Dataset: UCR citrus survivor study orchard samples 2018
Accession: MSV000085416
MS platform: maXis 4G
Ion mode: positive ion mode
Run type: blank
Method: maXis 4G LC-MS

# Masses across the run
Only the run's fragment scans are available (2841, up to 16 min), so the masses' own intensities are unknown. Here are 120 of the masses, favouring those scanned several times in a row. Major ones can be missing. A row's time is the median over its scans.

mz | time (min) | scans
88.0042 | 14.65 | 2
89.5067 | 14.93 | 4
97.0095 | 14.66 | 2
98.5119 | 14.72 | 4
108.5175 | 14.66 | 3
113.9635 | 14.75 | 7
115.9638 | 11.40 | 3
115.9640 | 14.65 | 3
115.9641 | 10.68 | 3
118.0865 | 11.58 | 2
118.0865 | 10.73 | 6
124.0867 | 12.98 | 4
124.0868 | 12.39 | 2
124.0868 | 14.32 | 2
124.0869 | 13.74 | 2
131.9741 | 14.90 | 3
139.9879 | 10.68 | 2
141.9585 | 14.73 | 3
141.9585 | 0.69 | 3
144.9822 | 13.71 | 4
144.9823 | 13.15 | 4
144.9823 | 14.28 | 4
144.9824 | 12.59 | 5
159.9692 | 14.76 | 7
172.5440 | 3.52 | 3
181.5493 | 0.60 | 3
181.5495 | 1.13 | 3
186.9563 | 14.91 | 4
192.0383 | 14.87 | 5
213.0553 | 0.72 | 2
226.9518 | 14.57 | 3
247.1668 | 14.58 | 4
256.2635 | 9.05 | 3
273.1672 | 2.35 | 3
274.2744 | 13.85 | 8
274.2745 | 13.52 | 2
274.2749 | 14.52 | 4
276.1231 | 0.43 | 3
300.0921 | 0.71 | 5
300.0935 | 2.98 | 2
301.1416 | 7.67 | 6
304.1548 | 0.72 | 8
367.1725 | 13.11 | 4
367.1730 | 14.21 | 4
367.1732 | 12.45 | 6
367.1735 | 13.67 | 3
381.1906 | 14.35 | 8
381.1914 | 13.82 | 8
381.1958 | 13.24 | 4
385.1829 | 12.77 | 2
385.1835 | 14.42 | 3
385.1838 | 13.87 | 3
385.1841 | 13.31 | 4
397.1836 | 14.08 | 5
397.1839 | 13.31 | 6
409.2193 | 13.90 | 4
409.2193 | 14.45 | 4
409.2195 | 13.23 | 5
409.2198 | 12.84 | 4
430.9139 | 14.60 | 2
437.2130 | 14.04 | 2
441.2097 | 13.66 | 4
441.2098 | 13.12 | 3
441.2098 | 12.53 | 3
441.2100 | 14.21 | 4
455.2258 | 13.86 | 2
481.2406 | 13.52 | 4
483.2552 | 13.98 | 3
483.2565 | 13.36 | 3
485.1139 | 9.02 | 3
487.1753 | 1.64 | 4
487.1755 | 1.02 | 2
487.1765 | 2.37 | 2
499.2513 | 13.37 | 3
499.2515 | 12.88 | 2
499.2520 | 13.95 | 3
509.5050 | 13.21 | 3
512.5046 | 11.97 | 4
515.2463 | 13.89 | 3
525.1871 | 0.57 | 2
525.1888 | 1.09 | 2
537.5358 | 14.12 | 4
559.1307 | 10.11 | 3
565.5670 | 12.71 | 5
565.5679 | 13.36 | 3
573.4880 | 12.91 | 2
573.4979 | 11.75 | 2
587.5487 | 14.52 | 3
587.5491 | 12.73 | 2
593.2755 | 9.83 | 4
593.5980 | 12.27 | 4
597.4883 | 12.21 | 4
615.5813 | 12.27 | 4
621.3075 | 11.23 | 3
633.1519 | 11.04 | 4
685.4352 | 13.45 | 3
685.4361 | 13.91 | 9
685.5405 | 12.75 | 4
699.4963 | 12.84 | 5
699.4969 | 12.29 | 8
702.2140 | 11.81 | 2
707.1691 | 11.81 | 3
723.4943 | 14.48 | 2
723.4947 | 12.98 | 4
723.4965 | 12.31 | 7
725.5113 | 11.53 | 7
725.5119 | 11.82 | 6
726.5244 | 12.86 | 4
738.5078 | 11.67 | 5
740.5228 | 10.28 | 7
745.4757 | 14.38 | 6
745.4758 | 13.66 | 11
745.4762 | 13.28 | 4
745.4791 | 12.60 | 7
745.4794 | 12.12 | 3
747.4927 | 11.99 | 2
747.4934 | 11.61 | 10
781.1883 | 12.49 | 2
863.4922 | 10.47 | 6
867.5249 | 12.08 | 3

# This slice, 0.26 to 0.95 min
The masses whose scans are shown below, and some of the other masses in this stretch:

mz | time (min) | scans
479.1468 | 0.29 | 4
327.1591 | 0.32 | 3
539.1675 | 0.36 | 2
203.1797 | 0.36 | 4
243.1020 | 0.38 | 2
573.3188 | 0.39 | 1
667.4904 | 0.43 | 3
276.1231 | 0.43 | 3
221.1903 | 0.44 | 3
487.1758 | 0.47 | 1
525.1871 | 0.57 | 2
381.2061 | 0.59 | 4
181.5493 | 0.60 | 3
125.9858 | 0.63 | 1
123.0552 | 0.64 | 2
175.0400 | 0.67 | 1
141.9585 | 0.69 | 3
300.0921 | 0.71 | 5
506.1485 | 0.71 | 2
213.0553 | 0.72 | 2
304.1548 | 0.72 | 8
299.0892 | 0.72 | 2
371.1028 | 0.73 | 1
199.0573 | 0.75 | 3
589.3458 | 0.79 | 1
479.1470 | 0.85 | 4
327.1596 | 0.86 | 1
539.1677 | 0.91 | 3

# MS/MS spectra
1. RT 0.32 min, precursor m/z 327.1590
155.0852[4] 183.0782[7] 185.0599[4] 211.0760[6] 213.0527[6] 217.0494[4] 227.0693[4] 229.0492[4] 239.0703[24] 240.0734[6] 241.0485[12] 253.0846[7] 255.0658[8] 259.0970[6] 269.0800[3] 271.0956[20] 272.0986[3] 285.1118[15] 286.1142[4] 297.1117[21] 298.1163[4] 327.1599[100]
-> Likely formula C20H22O4 ([M+H]+, ion C20H23O4+).
Candidates for C20H22O4 [M+H]+, with the chance of each:
Dentatin, C=CC(C)(C)c1c2c(c(OC)c3ccc(=O)oc13)C=CC(C)(C)O2: 0.29
C=CC(C)(C)c1c(OC)c2c(c3ccc(=O)oc13)OC(C)(C)C=C2: 0.17
none of these: 0.54
Peaks:
m/z 155.0852 C12H11+
m/z 185.0599 C12H9O2+
m/z 211.0760 C14H11O2+
m/z 217.0494 C12H9O4+
m/z 227.0693 C14H11O3+
m/z 229.0492 C13H9O4+ loss of C7H14
m/z 239.0703 C15H11O3+ loss of C5H12O
m/z 241.0485 C14H9O4+ loss of C6H14
m/z 253.0846 C16H13O3+ loss of C4H10O
m/z 255.0658 C15H11O4+ loss of C5H12
m/z 259.0970 C15H15O4+ loss of C5H8
m/z 269.0800 C16H13O4+ loss of C4H10
m/z 271.0956 C16H15O4+ loss of C4H8
m/z 285.1118 C17H17O4+ loss of C3H6
m/z 297.1117 C18H17O4+ loss of C2H6
m/z 327.1599 C20H23O4+ precursor

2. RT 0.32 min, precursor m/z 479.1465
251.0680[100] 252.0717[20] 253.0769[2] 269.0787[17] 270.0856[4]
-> The ion is C28H24NaO6+. Likely class: Coumarins and derivatives.
Peaks:
m/z 251.0680 C14H12NaO3+
m/z 269.0787 C14H14NaO4+

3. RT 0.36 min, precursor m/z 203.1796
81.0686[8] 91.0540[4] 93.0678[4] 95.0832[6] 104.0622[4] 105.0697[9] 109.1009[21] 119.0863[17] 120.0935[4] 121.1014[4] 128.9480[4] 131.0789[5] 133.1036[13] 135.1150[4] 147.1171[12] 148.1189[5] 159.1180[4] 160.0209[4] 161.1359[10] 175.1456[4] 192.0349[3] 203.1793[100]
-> The ion is C15H23+. A better scan would help confirm this.

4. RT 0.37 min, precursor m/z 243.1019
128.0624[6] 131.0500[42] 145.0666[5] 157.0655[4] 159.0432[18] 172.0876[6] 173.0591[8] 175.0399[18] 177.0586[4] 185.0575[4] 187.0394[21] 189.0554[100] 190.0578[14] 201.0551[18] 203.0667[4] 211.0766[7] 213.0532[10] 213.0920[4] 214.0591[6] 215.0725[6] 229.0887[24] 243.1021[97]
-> The ion is C15H15O3+. A better scan would help confirm this.
Candidates, with the chance of each:
Auraptenol, C=C(C)C(O)Cc1c(OC)ccc2ccc(=O)oc12 as [M+H-H2O]+: 0.19
Meranzin, COc1ccc2ccc(=O)oc2c1CC(O)C(C)(C)O as [M+H-2H2O]+: 0.05
none of these: 0.76
Peaks:
m/z 131.0500 C9H7O+
m/z 157.0655 C11H9O+ loss of C4H6O2
m/z 159.0432 C10H7O2+ loss of C5H8O
m/z 173.0591 C11H9O2+ loss of C4H6O
m/z 187.0394 C11H7O3+ loss of C4H8
m/z 189.0554 C11H9O3+ loss of C4H6
m/z 201.0551 C12H9O3+ loss of C3H6
m/z 213.0920 C14H13O2+ loss of CH2O
m/z 243.1021 C15H15O3+ precursor

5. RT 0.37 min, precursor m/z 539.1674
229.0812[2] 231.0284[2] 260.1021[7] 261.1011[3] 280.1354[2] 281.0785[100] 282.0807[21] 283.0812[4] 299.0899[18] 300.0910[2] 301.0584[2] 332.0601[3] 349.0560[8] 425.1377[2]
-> The ion is C30H28NaO8+.
Peaks:
m/z 281.0785 C15H14NaO4+

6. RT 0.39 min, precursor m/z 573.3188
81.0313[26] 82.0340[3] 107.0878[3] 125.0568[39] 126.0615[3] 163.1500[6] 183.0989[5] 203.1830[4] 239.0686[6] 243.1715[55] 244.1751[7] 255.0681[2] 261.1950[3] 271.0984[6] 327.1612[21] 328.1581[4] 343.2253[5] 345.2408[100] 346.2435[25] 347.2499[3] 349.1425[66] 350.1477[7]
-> Tentative composition C34H46NaO6+.
Peaks:
m/z 81.0313 C3H6NaO+
m/z 125.0568 C5H10NaO2+
m/z 183.0989 C8H16NaO3+
m/z 239.0686 C13H12NaO3+
m/z 243.1715 C15H24NaO+

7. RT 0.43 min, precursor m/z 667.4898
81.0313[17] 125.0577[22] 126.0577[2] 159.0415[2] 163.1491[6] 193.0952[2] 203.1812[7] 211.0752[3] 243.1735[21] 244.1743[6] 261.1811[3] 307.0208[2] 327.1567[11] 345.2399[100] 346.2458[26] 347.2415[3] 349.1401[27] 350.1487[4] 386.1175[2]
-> Tentative composition C40H68NaO6+.
Peaks:
m/z 81.0313 C3H6NaO+
m/z 125.0577 C5H10NaO2+
m/z 243.1735 C17H23O+
m/z 327.1567 C18H24NaO4+
m/z 345.2399 C20H34NaO3+

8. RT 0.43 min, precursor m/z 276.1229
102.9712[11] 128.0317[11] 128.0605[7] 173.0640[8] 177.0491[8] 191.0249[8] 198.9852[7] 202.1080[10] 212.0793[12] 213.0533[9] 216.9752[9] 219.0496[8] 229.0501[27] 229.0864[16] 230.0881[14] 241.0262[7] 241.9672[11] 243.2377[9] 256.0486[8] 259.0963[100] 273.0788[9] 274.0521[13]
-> The ion is C15H18NO4+.
Peaks:
m/z 229.0864 C14H13O3+ loss of CH5NO
m/z 259.0963 C15H15O4+ loss of NH3

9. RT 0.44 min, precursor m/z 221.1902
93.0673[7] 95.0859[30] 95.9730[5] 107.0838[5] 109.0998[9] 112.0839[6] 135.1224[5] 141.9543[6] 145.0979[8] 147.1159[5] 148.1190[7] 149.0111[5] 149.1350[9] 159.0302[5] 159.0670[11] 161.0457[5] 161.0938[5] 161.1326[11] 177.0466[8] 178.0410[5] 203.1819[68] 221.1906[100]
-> The ion is C15H25O+.

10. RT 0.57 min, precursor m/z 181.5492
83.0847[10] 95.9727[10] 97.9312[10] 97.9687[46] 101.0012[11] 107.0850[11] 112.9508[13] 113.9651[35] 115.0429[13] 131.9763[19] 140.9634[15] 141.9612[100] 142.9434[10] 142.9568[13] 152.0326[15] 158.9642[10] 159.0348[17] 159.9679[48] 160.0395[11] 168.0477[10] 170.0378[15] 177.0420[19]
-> Reads as inorganic or metal-containing ion.

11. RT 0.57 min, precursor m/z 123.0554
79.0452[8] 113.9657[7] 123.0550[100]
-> Tentative composition C6H7N2O+. A better scan would help confirm this.

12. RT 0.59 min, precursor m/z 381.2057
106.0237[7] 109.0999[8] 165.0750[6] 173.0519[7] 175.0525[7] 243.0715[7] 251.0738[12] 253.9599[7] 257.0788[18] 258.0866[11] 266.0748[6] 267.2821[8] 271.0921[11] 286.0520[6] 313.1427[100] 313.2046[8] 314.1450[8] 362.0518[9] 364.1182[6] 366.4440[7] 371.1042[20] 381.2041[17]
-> Tentative composition C24H29O4+. A better scan would help confirm this.
Peaks:
m/z 313.1427 C19H21O4+ loss of C5H8
m/z 381.2041 C24H29O4+ precursor

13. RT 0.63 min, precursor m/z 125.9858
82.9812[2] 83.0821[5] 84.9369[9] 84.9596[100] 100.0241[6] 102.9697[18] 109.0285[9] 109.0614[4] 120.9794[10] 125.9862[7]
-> Likely calcium adduct ion: CaC3H4NO2+.

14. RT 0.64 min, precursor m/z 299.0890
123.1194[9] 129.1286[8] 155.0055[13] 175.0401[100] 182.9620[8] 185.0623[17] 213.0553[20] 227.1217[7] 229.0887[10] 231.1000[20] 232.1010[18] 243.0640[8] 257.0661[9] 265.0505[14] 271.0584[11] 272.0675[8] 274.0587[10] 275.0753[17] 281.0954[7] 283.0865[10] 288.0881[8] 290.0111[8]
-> Tentative composition C15H16NaO5+.

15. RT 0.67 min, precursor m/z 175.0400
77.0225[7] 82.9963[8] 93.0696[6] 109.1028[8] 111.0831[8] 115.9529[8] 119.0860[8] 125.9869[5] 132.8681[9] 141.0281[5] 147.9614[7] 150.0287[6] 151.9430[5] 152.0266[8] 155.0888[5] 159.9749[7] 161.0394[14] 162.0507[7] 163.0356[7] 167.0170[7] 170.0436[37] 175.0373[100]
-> Low-mass fragments fit 77.0225 C2H5O3+. No confident formula. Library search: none.

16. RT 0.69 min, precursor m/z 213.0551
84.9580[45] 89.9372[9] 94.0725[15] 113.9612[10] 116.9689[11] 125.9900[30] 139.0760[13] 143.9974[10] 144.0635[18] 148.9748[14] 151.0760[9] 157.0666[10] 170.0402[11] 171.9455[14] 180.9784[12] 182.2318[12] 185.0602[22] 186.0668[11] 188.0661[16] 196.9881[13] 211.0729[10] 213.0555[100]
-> Tentative composition C13H9O3+. May be an in-source fragment. Much of the strong signal is not assigned to this ion.

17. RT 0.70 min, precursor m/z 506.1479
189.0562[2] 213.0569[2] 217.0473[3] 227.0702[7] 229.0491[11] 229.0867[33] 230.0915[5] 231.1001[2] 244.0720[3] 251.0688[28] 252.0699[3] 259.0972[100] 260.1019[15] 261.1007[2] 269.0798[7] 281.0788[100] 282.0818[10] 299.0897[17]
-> Candidate ion formulas, none certain: C18H29NNaO14+ 0.09. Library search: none.

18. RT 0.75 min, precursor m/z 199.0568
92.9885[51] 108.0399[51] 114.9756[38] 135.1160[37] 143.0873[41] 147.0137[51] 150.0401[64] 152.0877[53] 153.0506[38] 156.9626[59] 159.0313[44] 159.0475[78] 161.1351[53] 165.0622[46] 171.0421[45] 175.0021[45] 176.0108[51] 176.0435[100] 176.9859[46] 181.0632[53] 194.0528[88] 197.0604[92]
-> Precursor loses CH2O2 to 153.0506. No confident formula. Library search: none.

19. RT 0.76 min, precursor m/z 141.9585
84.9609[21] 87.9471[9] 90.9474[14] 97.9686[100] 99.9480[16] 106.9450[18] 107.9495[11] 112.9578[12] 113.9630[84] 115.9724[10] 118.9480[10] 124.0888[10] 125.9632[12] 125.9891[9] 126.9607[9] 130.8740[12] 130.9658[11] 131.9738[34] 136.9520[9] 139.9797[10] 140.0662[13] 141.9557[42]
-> Reads as inorganic or metal-containing ion.

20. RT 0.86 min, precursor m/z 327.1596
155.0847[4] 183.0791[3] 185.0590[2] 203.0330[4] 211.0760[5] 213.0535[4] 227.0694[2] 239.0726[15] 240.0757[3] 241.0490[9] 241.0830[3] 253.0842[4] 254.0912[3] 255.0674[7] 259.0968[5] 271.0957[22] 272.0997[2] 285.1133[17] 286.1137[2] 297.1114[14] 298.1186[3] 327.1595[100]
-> Likely formula C20H22O4 ([M+H]+, ion C20H23O4+).
Candidates for C20H22O4 [M+H]+, with the chance of each:
Dentatin, C=CC(C)(C)c1c2c(c(OC)c3ccc(=O)oc13)C=CC(C)(C)O2: 0.29
C=CC(C)(C)c1c(OC)c2c(c3ccc(=O)oc13)OC(C)(C)C=C2: 0.17
none of these: 0.54
Peaks:
m/z 155.0847 C12H11+
m/z 185.0590 C12H9O2+
m/z 203.0330 C11H7O4+
m/z 211.0760 C14H11O2+
m/z 213.0535 C13H9O3+
m/z 227.0694 C14H11O3+
m/z 241.0490 C14H9O4+ loss of C6H14
m/z 259.0968 C15H15O4+ loss of C5H8
m/z 271.0957 C16H15O4+ loss of C4H8
m/z 285.1133 C17H17O4+ loss of C3H6
m/z 297.1114 C18H17O4+ loss of C2H6
m/z 298.1186 C18H18O4+•
m/z 327.1595 C20H23O4+ precursor

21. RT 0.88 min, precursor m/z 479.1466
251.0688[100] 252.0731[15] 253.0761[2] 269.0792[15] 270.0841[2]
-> The ion is C28H24NaO6+. Likely class: Coumarins and derivatives.

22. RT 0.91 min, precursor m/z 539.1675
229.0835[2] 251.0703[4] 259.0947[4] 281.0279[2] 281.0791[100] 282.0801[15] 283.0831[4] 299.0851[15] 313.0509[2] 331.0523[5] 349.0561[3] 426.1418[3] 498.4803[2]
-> The ion is C30H28NaO8+.
Peaks:
m/z 281.0791 C15H14NaO4+

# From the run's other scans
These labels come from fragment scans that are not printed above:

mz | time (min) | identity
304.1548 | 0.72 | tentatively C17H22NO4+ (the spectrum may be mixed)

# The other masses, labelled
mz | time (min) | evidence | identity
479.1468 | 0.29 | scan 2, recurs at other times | C28H24NaO6+ (perhaps background, or a peak's tail)
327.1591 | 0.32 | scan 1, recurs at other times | probably C20H22O4 [M+H]+ (perhaps background, or a peak's tail)
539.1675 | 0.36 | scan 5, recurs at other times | C30H28NaO8+ (perhaps background, or a peak's tail)
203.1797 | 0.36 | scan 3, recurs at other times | probably C15H23+ (perhaps background, or a peak's tail)
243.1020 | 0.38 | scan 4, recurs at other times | probably C15H15O3+ (perhaps background, or a peak's tail)
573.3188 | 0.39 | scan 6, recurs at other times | tentatively C34H46NaO6+ (perhaps background, or a peak's tail)
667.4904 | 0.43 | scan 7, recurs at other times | tentatively C40H68NaO6+ (perhaps background, or a peak's tail)
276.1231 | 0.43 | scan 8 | C15H18NO4+
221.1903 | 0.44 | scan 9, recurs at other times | probably C15H25O+ (perhaps background, or a peak's tail)
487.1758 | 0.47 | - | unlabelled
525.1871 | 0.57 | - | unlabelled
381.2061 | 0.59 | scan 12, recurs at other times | tentatively C24H29O4+ (perhaps background, or a peak's tail)
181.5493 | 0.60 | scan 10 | probably an inorganic or metal-containing ion
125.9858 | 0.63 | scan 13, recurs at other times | probably a calcium adduct ion (perhaps background, or a peak's tail)
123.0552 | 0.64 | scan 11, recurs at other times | tentatively C6H7N2O+ (perhaps background, or a peak's tail)
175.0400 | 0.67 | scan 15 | unlabelled
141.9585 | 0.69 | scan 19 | probably an inorganic or metal-containing ion
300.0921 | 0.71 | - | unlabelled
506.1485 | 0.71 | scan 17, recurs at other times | unlabelled (perhaps background, or a peak's tail)
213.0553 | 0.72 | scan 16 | tentatively C13H9O3+ (the spectrum may be mixed)
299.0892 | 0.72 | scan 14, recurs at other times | tentatively C15H16NaO5+ (perhaps background, or a peak's tail)
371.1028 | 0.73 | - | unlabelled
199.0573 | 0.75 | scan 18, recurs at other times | unlabelled (perhaps background, or a peak's tail)
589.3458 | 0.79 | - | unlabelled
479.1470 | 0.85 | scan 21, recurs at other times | C28H24NaO6+ (perhaps background, or a peak's tail)
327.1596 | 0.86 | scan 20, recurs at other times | probably C20H22O4 [M+H]+ (perhaps background, or a peak's tail)
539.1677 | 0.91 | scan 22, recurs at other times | C30H28NaO8+ (perhaps background, or a peak's tail)